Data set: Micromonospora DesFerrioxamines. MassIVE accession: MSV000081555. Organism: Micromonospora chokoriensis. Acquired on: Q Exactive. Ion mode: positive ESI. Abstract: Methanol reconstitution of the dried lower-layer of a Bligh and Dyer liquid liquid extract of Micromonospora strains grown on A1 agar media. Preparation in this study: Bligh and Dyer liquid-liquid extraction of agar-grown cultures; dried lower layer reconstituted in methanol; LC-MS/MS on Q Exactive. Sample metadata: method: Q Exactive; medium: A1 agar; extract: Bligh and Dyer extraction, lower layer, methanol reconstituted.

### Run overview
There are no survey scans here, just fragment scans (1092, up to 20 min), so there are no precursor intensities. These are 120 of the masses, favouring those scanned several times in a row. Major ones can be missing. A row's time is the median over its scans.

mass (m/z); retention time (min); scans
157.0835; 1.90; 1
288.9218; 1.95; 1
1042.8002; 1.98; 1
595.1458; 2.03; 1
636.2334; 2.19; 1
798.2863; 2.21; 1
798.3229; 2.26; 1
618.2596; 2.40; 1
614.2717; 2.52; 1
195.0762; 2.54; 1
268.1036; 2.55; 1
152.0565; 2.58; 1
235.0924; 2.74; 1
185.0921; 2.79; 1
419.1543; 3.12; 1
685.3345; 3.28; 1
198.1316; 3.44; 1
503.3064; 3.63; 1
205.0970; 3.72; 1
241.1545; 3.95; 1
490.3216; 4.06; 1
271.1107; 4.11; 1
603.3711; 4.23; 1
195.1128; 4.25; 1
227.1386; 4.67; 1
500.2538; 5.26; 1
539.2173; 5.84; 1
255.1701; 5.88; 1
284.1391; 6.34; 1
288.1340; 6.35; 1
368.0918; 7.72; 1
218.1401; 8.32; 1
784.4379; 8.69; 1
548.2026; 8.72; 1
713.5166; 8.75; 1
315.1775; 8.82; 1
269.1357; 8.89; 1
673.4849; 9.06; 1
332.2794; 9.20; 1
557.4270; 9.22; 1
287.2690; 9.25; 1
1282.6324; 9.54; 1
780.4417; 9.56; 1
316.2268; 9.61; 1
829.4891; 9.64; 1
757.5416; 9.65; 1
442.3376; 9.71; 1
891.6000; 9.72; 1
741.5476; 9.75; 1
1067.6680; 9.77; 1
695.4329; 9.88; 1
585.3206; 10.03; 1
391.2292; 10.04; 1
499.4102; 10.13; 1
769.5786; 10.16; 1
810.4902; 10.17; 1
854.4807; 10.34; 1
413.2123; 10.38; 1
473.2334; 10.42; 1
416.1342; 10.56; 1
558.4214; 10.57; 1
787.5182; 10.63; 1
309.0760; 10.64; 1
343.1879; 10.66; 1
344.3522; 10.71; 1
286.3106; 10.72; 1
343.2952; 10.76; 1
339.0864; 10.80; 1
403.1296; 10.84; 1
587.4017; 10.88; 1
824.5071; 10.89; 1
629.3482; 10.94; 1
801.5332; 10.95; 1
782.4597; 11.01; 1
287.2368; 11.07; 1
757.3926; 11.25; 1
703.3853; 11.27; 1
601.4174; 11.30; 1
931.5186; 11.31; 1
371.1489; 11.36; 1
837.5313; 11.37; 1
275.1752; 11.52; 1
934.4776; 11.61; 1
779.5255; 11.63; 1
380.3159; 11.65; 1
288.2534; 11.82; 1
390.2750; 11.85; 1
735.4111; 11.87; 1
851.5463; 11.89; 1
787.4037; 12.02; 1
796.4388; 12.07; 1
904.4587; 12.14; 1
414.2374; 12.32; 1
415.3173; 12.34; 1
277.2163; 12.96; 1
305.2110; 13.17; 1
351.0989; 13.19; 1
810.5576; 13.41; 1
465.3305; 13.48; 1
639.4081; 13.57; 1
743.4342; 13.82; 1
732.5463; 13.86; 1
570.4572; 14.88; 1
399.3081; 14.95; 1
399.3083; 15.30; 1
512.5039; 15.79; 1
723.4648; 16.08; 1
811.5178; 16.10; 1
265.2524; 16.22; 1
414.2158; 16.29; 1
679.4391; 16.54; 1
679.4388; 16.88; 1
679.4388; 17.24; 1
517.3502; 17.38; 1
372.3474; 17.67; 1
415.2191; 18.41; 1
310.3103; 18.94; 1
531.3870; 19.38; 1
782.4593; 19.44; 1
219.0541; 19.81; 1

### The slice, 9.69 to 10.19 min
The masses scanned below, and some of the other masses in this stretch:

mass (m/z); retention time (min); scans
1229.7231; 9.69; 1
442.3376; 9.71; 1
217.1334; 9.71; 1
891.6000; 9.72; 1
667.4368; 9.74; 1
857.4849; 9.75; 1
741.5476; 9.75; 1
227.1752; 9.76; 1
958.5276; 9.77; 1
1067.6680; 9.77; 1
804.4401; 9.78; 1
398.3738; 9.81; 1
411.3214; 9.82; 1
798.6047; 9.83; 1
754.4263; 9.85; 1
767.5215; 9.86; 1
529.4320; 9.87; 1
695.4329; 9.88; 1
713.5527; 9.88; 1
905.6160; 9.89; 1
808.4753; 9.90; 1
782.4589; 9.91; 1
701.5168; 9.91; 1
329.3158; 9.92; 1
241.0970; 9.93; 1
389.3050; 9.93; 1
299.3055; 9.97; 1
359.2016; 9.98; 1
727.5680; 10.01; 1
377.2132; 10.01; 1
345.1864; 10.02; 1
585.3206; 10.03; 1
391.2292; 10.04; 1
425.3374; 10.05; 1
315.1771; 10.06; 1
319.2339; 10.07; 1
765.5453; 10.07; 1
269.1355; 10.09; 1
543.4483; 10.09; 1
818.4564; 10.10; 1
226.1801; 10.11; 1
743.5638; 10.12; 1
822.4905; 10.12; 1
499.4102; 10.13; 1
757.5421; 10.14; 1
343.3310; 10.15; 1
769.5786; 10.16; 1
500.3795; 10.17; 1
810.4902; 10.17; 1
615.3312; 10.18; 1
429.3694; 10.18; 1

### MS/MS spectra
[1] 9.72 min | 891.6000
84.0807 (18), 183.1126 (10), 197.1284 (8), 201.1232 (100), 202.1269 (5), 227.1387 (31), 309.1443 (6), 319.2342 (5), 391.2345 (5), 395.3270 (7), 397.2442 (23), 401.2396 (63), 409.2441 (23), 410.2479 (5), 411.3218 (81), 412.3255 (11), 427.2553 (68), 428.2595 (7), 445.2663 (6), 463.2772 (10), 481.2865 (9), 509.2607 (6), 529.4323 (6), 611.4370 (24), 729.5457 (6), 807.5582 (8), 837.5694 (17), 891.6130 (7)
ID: Mass differences fit 3 H2O to 837.5694. Small ions: 84.0807 C5H10N+. No confident formula. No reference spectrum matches.

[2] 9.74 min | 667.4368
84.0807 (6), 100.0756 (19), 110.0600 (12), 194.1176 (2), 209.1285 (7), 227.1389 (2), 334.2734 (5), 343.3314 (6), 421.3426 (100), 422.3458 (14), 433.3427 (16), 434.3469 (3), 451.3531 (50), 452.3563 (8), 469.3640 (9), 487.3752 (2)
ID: Small ions: 110.0600 C6H8NO+, 100.0756 C5H10NO+, 84.0807 C5H10N+. No confident formula. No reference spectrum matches.

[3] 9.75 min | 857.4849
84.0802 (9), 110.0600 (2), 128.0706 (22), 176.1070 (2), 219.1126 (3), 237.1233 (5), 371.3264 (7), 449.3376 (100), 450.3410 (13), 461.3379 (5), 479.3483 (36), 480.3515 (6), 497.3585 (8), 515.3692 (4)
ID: Small ions: 128.0706 C6H10NO2+, 84.0802 C5H10N+. No confident formula. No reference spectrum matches.

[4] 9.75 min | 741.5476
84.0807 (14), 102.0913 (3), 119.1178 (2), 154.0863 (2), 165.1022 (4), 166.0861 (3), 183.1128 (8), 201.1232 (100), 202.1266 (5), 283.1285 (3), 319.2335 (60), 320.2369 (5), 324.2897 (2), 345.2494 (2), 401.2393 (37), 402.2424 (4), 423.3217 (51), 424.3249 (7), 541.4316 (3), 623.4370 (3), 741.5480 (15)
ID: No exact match. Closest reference: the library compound, CCCCCCCCCCCCCC(=O)N(O)CCCCCNC(=O)CCC(=O)N(O)CCCCCNC(=O)CCC(=O)N(O)CCCCCN ([M+H]+ 729.5484), shifted by +12.0000 (+C). Likely C38H72N6O8, observed as [M+H]+. Treat the relationship as a lead only.
Peak formulas, by exact mass:
- 741.5480: C38H73N6O8+ precursor
- 623.4370: C33H59N4O7+
- 423.3217: C24H43N2O4+
- 401.2393: C18H33N4O6+
- 324.2897: C20H38NO2+
- 283.1285: C13H19N2O5+
- 201.1232: C9H17N2O3+
- 183.1128: C9H15N2O2+
- 165.1022: C9H13N2O+

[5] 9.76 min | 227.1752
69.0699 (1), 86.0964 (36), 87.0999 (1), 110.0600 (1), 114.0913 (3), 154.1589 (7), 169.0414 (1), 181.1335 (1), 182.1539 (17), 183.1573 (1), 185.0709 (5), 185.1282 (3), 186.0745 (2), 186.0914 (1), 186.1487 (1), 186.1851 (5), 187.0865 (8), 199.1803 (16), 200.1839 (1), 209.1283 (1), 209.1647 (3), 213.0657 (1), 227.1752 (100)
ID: Ion C12H23N2O2+, likely [M+H]+ of C12H22N2O2; structure open. Confidence 0.94. Class: Carboxylic acids and derivatives.
Ranked candidates for C12H22N2O2 [M+H]+:
- Cyclo(L-leucyl-leucyl), CC(C)CC1NC(=O)C(CC(C)C)NC1=O 51%
- Cyclo-(Leu-Ile), CCC(C)C1N=C(O)C(CC(C)C)N=C1O 4%
- none of these 45%
Peak formulas, by exact mass:
- 227.1752: C12H23N2O2+ precursor
- 209.1647: C12H21N2O+ (loss of H2O)
- 199.1803: C11H23N2O+ (loss of CO)
- 185.1282: C9H17N2O2+ (loss of C3H6)
- 182.1539: C11H20NO+ (loss of CH3NO)
- 154.1589: C10H20N+ (loss of C2H3NO2)
- 114.0913: C6H12NO+
- 86.0964: C5H12N+

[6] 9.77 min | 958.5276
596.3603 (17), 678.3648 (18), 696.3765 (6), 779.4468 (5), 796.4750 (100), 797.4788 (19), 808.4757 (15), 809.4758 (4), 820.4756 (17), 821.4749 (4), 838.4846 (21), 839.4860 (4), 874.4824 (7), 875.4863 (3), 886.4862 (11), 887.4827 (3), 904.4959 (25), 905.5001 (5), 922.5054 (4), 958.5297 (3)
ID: Mass differences fit 3 H2O to 904.4959, C6H10O5 to 796.4750. No confident formula. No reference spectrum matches.

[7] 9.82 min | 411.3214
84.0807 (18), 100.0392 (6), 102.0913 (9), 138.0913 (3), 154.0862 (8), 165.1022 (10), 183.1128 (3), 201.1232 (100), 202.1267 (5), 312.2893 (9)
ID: The ion is C23H43N2O4+. Confidence 0.94.
Peak formulas, by exact mass:
- 312.2893: C19H38NO2+ (loss of C4H5NO2)
- 201.1232: C9H17N2O3+
- 165.1022: C9H13N2O+
- 154.0862: C8H12NO2+
- 102.0913: C5H12NO+
- 100.0392: C4H6NO2+
- 84.0807: C5H10N+

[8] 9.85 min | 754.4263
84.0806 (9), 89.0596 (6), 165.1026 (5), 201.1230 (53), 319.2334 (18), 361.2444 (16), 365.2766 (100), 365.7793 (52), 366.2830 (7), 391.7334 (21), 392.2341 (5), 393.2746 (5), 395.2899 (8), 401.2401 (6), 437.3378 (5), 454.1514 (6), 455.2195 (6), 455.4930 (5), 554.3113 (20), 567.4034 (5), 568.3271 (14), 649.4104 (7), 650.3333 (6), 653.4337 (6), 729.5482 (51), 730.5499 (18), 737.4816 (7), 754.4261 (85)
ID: Small ions: 89.0596 C4H9O2+, 84.0806 C5H10N+. No confident formula. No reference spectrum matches.

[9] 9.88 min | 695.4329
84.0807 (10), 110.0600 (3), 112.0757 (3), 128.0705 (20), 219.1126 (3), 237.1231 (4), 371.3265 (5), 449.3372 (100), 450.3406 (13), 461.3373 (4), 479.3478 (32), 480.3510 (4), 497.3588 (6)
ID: Small ions: 128.0705 C6H10NO2+, 84.0807 C5H10N+. No confident formula. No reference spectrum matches.

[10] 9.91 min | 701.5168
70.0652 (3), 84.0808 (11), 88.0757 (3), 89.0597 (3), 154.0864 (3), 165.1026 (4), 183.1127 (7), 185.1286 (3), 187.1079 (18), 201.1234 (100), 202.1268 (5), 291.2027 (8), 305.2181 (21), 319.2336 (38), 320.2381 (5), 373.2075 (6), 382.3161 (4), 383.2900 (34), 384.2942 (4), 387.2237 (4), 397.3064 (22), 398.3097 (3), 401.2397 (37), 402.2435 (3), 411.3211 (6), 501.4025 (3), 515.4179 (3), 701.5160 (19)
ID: Ion C35H69N6O8+, likely [M+H]+ of C35H68N6O8; structure open. Confidence 0.96. Class: Fatty Acyls.
Ranked candidates for C35H68N6O8 [M+H]+:
- CC(C)CCCCCCCCC(=O)N(O)CCCCCNC(=O)CCC(=O)N(O)CCCCCNC(=O)CCC(=O)N(O)CCCCCN (in silico) 12%
- CCCCCCCCCCCC(=O)N(O)CCCCCNC(=O)CCC(=O)N(O)CCCCCNC(=O)CCC(=O)N(O)CCCCCN (in silico) 7%
- none of these 81%
Peak formulas, by exact mass:
- 701.5160: C35H69N6O8+ precursor
- 411.3211: C23H43N2O4+
- 401.2397: C18H33N4O6+
- 397.3064: C22H41N2O4+
- 383.2900: C21H39N2O4+
- 382.3161: C20H40N5O2+
- 373.2075: C16H29N4O6+
- 319.2336: C14H31N4O4+
- 305.2181: C13H29N4O4+
- 291.2027: C12H27N4O4+
- 201.1234: C9H17N2O3+
- 187.1079: C8H15N2O3+
- 183.1127: C9H15N2O2+
- 165.1026: C9H13N2O+
- 84.0808: C5H10N+

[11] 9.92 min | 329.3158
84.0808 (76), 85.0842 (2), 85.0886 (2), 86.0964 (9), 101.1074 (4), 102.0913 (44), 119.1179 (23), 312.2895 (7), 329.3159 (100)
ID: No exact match. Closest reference: Lys-C14:0, CCCCCCCCCCCCCC(=O)NC(CCCCN)C(=O)O ([M+H]+ 357.3112), shifted by -27.9949 (-CO). Ion C19H41N2O2+, neutral C19H40N2O2. The formula is firmer than the structure.
Peak formulas, by exact mass:
- 329.3159: C19H41N2O2+ precursor
- 119.1179: C5H15N2O+
- 102.0913: C5H12NO+
- 101.1074: C5H13N2+
- 84.0808: C5H10N+

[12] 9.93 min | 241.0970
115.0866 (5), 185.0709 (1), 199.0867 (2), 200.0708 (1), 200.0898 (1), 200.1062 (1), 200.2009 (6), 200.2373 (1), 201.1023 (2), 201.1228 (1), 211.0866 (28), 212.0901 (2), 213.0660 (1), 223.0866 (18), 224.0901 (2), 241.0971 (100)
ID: Ion C14H13N2O2+, likely [M+H]+ of C14H12N2O2; structure open. Confidence 0.95.
Ranked candidates for C14H12N2O2 [M+H]+:
- 3-hydroxy-1-(9H-pyrido[3,4-b]indol-1-yl)propan-1-one, O=C(CCO)c1nccc2c1[nH]c1ccccc12 (in silico) 21%
- none of these 79%
Peak formulas, by exact mass:
- 241.0971: C14H13N2O2+ precursor
- 223.0866: C14H11N2O+ (loss of H2O)
- 213.0660: C12H9N2O2+ (loss of C2H4)
- 211.0866: C13H11N2O+ (loss of CH2O)
- 199.0867: C12H11N2O+ (loss of C2H2O)
- 185.0709: C11H9N2O+ (loss of C3H4O)

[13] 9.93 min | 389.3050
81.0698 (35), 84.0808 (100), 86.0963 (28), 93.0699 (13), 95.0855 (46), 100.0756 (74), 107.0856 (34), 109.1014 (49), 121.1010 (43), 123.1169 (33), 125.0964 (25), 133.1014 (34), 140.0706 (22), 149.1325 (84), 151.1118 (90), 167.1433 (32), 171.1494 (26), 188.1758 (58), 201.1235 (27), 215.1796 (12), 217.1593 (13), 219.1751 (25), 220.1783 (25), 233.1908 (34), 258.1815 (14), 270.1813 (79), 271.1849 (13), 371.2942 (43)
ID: Mass differences fit H2O to 371.2942. Small ions: 171.1494 C9H19N2O+, 167.1433 C11H19O+, 151.1118 C10H15O+, 149.1325 C11H17+, 140.0706 C7H10NO2+, 133.1014 C10H13+, 125.0964 C8H13O+, 123.1169 C9H15+, 121.1010 C9H13+, 109.1014 C8H13+, 107.0856 C8H11+, 100.0756 C5H10NO+, 95.0855 C7H11+, 93.0699 C7H9+, 86.0963 C5H12N+, 84.0808 C5H10N+, 81.0698 C6H9+. No confident formula. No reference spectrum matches.

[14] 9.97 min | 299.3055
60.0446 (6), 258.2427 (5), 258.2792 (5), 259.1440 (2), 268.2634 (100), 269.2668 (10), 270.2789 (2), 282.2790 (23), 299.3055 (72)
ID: [M+H]+ of C18H38N2O; a weak lead is N-[3-(methylamino)propyl]tetradecanamide, CCCCCCCCCCCCCC(=O)NCCCNC or something close to it. Confidence 0.63.
Peak formulas, by exact mass:
- 299.3055: C18H39N2O+ precursor
- 282.2790: C18H36NO+ (loss of NH3)
- 268.2634: C17H34NO+ (loss of CH5N)
- 258.2792: C16H36NO+ (loss of C2H3N)
- 60.0446: C2H6NO+

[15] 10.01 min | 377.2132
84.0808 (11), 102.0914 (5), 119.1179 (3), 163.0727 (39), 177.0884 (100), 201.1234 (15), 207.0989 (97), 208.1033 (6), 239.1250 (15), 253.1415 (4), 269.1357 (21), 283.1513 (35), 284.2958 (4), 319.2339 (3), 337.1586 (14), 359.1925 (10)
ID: Level 3: C14H28N6O6 | [M+H]+ | COCN(CO)c1nc(N(COC)COC)nc(N(COC)COC)n1 or isomer.
Peak formulas, by exact mass:
- 283.1513: C11H19N6O3+
- 207.0989: C8H11N6O+
- 177.0884: C7H9N6+
- 163.0727: C6H7N6+

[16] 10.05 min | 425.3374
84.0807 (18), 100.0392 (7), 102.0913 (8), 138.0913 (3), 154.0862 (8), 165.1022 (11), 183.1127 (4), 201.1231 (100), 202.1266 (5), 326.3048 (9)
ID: Best ion formula, uncertain: C24H45N2O4+. Confidence 0.51.
Peak formulas, by exact mass:
- 326.3048: C20H40NO2+ (loss of C4H5NO2)
- 201.1231: C9H17N2O3+
- 165.1022: C9H13N2O+
- 154.0862: C8H12NO2+
- 102.0913: C5H12NO+
- 100.0392: C4H6NO2+
- 84.0807: C5H10N+

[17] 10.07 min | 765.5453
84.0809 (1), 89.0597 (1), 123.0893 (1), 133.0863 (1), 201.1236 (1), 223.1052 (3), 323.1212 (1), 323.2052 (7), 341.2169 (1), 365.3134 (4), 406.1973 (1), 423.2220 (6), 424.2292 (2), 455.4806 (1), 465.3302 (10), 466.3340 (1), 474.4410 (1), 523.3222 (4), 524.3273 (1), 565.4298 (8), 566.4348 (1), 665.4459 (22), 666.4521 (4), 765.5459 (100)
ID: Ion C38H74N6NaO8+, likely [M+Na]+ of C38H74N6O8; structure open. Confidence 0.89. Class: Fatty Acyls. Another ion of the same compound would help confirm this.
Peak formulas, by exact mass:
- 765.5459: C38H74N6NaO8+ precursor
- 665.4459: C33H62N4NaO8+
- 423.2220: C18H32N4NaO6+
- 223.1052: C9H16N2NaO3+

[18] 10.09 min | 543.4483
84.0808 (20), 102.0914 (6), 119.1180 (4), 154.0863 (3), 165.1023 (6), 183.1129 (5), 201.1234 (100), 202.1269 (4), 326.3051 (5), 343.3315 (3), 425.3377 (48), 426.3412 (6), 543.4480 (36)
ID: Ion C29H59N4O5+, likely [M+H]+ of C29H58N4O5; structure open. Confidence 0.98. Class: Fatty Acyls.
Ranked candidates for C29H58N4O5 [M+H]+:
- CC(C)CCCCCCCCCCCC(=O)N(O)CCCCCNC(=O)CCC(=O)N(O)CCCCCN (in silico) 16%
- CCCCCCCCCCCCCCC(=O)N(O)CCCCCNC(=O)CCC(=O)N(O)CCCCCN (in silico) 3%
- none of these 81%
Peak formulas, by exact mass:
- 543.4480: C29H59N4O5+ precursor
- 425.3377: C24H45N2O4+
- 326.3051: C20H40NO2+
- 201.1234: C9H17N2O3+
- 183.1129: C9H15N2O2+
- 165.1023: C9H13N2O+
- 102.0914: C5H12NO+
- 84.0808: C5H10N+

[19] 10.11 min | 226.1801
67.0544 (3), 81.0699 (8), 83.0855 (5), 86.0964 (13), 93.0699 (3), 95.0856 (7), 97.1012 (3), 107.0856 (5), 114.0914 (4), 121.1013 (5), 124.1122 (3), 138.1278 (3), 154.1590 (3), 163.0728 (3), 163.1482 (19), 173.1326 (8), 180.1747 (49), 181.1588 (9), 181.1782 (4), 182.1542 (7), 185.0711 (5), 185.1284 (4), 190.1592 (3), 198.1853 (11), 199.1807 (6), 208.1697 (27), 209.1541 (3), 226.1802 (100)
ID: The ion is C13H24NO2+. Confidence 0.99.
Peak formulas, by exact mass:
- 226.1802: C13H24NO2+ precursor
- 209.1541: C13H21O2+ (loss of NH3)
- 208.1697: C13H22NO+ (loss of H2O)
- 198.1853: C12H24NO+ (loss of CO)
- 190.1592: C13H20N+ (loss of 2 H2O)
- 182.1542: C11H20NO+ (loss of C2H4O)
- 181.1588: C12H21O+ (loss of CH3NO)
- 180.1747: C12H22N+ (loss of CH2O2)
- 173.1326: C13H17+ (loss of 2 H2O + NH3)
- 163.1482: C12H19+ (loss of CH5NO2)
- 154.1590: C10H20N+ (loss of C3H4O2)
- 138.1278: C9H16N+ (loss of C4H8O2)
- 124.1122: C8H14N+
- 121.1013: C9H13+
- 114.0914: C6H12NO+
- 107.0856: C8H11+
- 97.1012: C7H13+
- 95.0856: C7H11+
- 93.0699: C7H9+
- 86.0964: C5H12N+
- 83.0855: C6H11+
- 81.0699: C6H9+
- 67.0544: C5H7+

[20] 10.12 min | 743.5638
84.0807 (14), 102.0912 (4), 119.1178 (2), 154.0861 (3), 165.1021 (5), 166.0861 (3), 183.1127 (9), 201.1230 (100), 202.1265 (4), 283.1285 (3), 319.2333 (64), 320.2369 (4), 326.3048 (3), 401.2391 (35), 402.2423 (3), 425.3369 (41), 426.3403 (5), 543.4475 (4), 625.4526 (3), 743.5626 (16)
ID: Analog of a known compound (CCCCCCCCCCCCCC(=O)N(O)CCCCCNC(=O)CCC(=O)N(O)CCCCCNC(=O)CCC(=O)N(O)CCCCCN); mass difference +14.0157, +CH2. Formula C38H74N6O8, [M+H]+. Reads as one more CH2 (methylated form or homolog). The scaffold is a hypothesis.
Peak formulas, by exact mass:
- 743.5626: C38H75N6O8+ precursor
- 625.4526: C33H61N4O7+
- 425.3369: C24H45N2O4+
- 401.2391: C18H33N4O6+
- 326.3048: C20H40NO2+
- 283.1285: C13H19N2O5+
- 201.1230: C9H17N2O3+
- 183.1127: C9H15N2O2+
- 165.1021: C9H13N2O+

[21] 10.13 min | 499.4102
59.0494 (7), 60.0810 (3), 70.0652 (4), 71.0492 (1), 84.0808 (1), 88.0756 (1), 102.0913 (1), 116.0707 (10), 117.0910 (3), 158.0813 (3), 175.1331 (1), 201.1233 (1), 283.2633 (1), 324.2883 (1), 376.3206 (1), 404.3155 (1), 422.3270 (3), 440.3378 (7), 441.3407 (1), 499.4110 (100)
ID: The ion is best explained as C28H55N2O5+.
Peak formulas, by exact mass:
- 499.4110: C28H55N2O5+ precursor
- 440.3378: C25H46NO5+ (loss of C3H9N)
- 422.3270: C25H44NO4+
- 404.3155: C25H42NO3+
- 283.2633: C18H35O2+
- 201.1233: C9H17N2O3+
- 175.1331: C9H19O3+
- 158.0813: C7H12NO3+
- 117.0910: C6H13O2+
- 116.0707: C5H10NO2+
- 102.0913: C5H12NO+
- 88.0756: C4H10NO+
- 84.0808: C5H10N+
- 71.0492: C4H7O+
- 70.0652: C4H8N+
- 60.0810: C3H10N+
- 59.0494: C3H7O+

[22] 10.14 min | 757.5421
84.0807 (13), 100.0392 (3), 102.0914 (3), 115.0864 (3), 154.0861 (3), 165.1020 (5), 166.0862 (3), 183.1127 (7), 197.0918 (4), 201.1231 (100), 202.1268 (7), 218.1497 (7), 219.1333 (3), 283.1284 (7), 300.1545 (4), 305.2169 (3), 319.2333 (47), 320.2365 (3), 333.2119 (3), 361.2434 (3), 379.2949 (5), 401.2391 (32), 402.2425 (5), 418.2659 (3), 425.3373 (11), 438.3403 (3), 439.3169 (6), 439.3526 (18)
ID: Small ions: 84.0807 C5H10N+. No confident formula. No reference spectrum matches.

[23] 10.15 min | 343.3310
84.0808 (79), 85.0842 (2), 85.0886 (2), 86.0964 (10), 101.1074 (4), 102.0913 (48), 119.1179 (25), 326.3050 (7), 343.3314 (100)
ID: Level 3: related to the [M+H]+ ion of a known compound, CCCCCCCCCCCCCCC(=O)NC(CCCCN)C(=O)O, with -CO (-27.9949 Da). Likely C20H42N2O2, observed as [M+H]+.
Peak formulas, by exact mass:
- 343.3314: C20H43N2O2+ precursor
- 119.1179: C5H15N2O+
- 102.0913: C5H12NO+
- 101.1074: C5H13N2+
- 84.0808: C5H10N+

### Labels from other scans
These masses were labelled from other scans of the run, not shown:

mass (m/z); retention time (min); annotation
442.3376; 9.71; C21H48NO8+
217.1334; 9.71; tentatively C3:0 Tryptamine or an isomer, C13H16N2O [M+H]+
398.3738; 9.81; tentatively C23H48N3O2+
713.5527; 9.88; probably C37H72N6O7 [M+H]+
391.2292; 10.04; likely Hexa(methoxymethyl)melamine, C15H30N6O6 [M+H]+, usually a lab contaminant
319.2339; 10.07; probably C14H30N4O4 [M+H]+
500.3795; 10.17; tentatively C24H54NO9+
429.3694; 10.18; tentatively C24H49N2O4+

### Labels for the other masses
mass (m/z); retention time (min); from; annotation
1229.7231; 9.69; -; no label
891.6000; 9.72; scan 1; no label
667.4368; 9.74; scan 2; no label
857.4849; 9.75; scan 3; no label
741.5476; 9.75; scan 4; probably C38H72N6O8 [M+H]+
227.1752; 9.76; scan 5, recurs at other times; probably C12H22N2O2 [M+H]+ (perhaps background, or a peak's tail)
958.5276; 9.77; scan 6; no label
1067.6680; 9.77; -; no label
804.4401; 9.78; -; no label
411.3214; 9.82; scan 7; C23H43N2O4+
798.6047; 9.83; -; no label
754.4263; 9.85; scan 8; no label
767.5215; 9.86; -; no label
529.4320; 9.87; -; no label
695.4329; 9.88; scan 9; no label
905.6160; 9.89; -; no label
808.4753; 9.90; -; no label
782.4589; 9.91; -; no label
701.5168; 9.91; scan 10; probably C35H68N6O8 [M+H]+
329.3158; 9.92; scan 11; probably C19H40N2O2 [M+H]+
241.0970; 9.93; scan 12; probably C14H12N2O2 [M+H]+
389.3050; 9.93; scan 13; no label
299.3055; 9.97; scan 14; tentatively N-[3-(methylamino)propyl]tetradecanamide or an isomer, C18H38N2O [M+H]+, usually a lab contaminant
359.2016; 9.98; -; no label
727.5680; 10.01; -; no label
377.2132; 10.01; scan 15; tentatively COCN(CO)c1nc(N(COC)COC)nc(N(COC)COC)n1 or an isomer, C14H28N6O6 [M+H]+, usually a lab contaminant
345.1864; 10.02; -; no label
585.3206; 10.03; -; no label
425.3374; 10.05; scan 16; tentatively C24H45N2O4+
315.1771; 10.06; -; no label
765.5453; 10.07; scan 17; probably C38H74N6O8 [M+Na]+
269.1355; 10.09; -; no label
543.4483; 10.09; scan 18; probably C29H58N4O5 [M+H]+
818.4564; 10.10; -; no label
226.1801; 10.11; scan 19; C13H24NO2+
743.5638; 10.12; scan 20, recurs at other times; probably C38H74N6O8 [M+H]+ (perhaps background, or a peak's tail)
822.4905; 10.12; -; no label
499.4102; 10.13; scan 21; C28H55N2O5+
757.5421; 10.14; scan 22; no label
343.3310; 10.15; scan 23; probably C20H42N2O2 [M+H]+
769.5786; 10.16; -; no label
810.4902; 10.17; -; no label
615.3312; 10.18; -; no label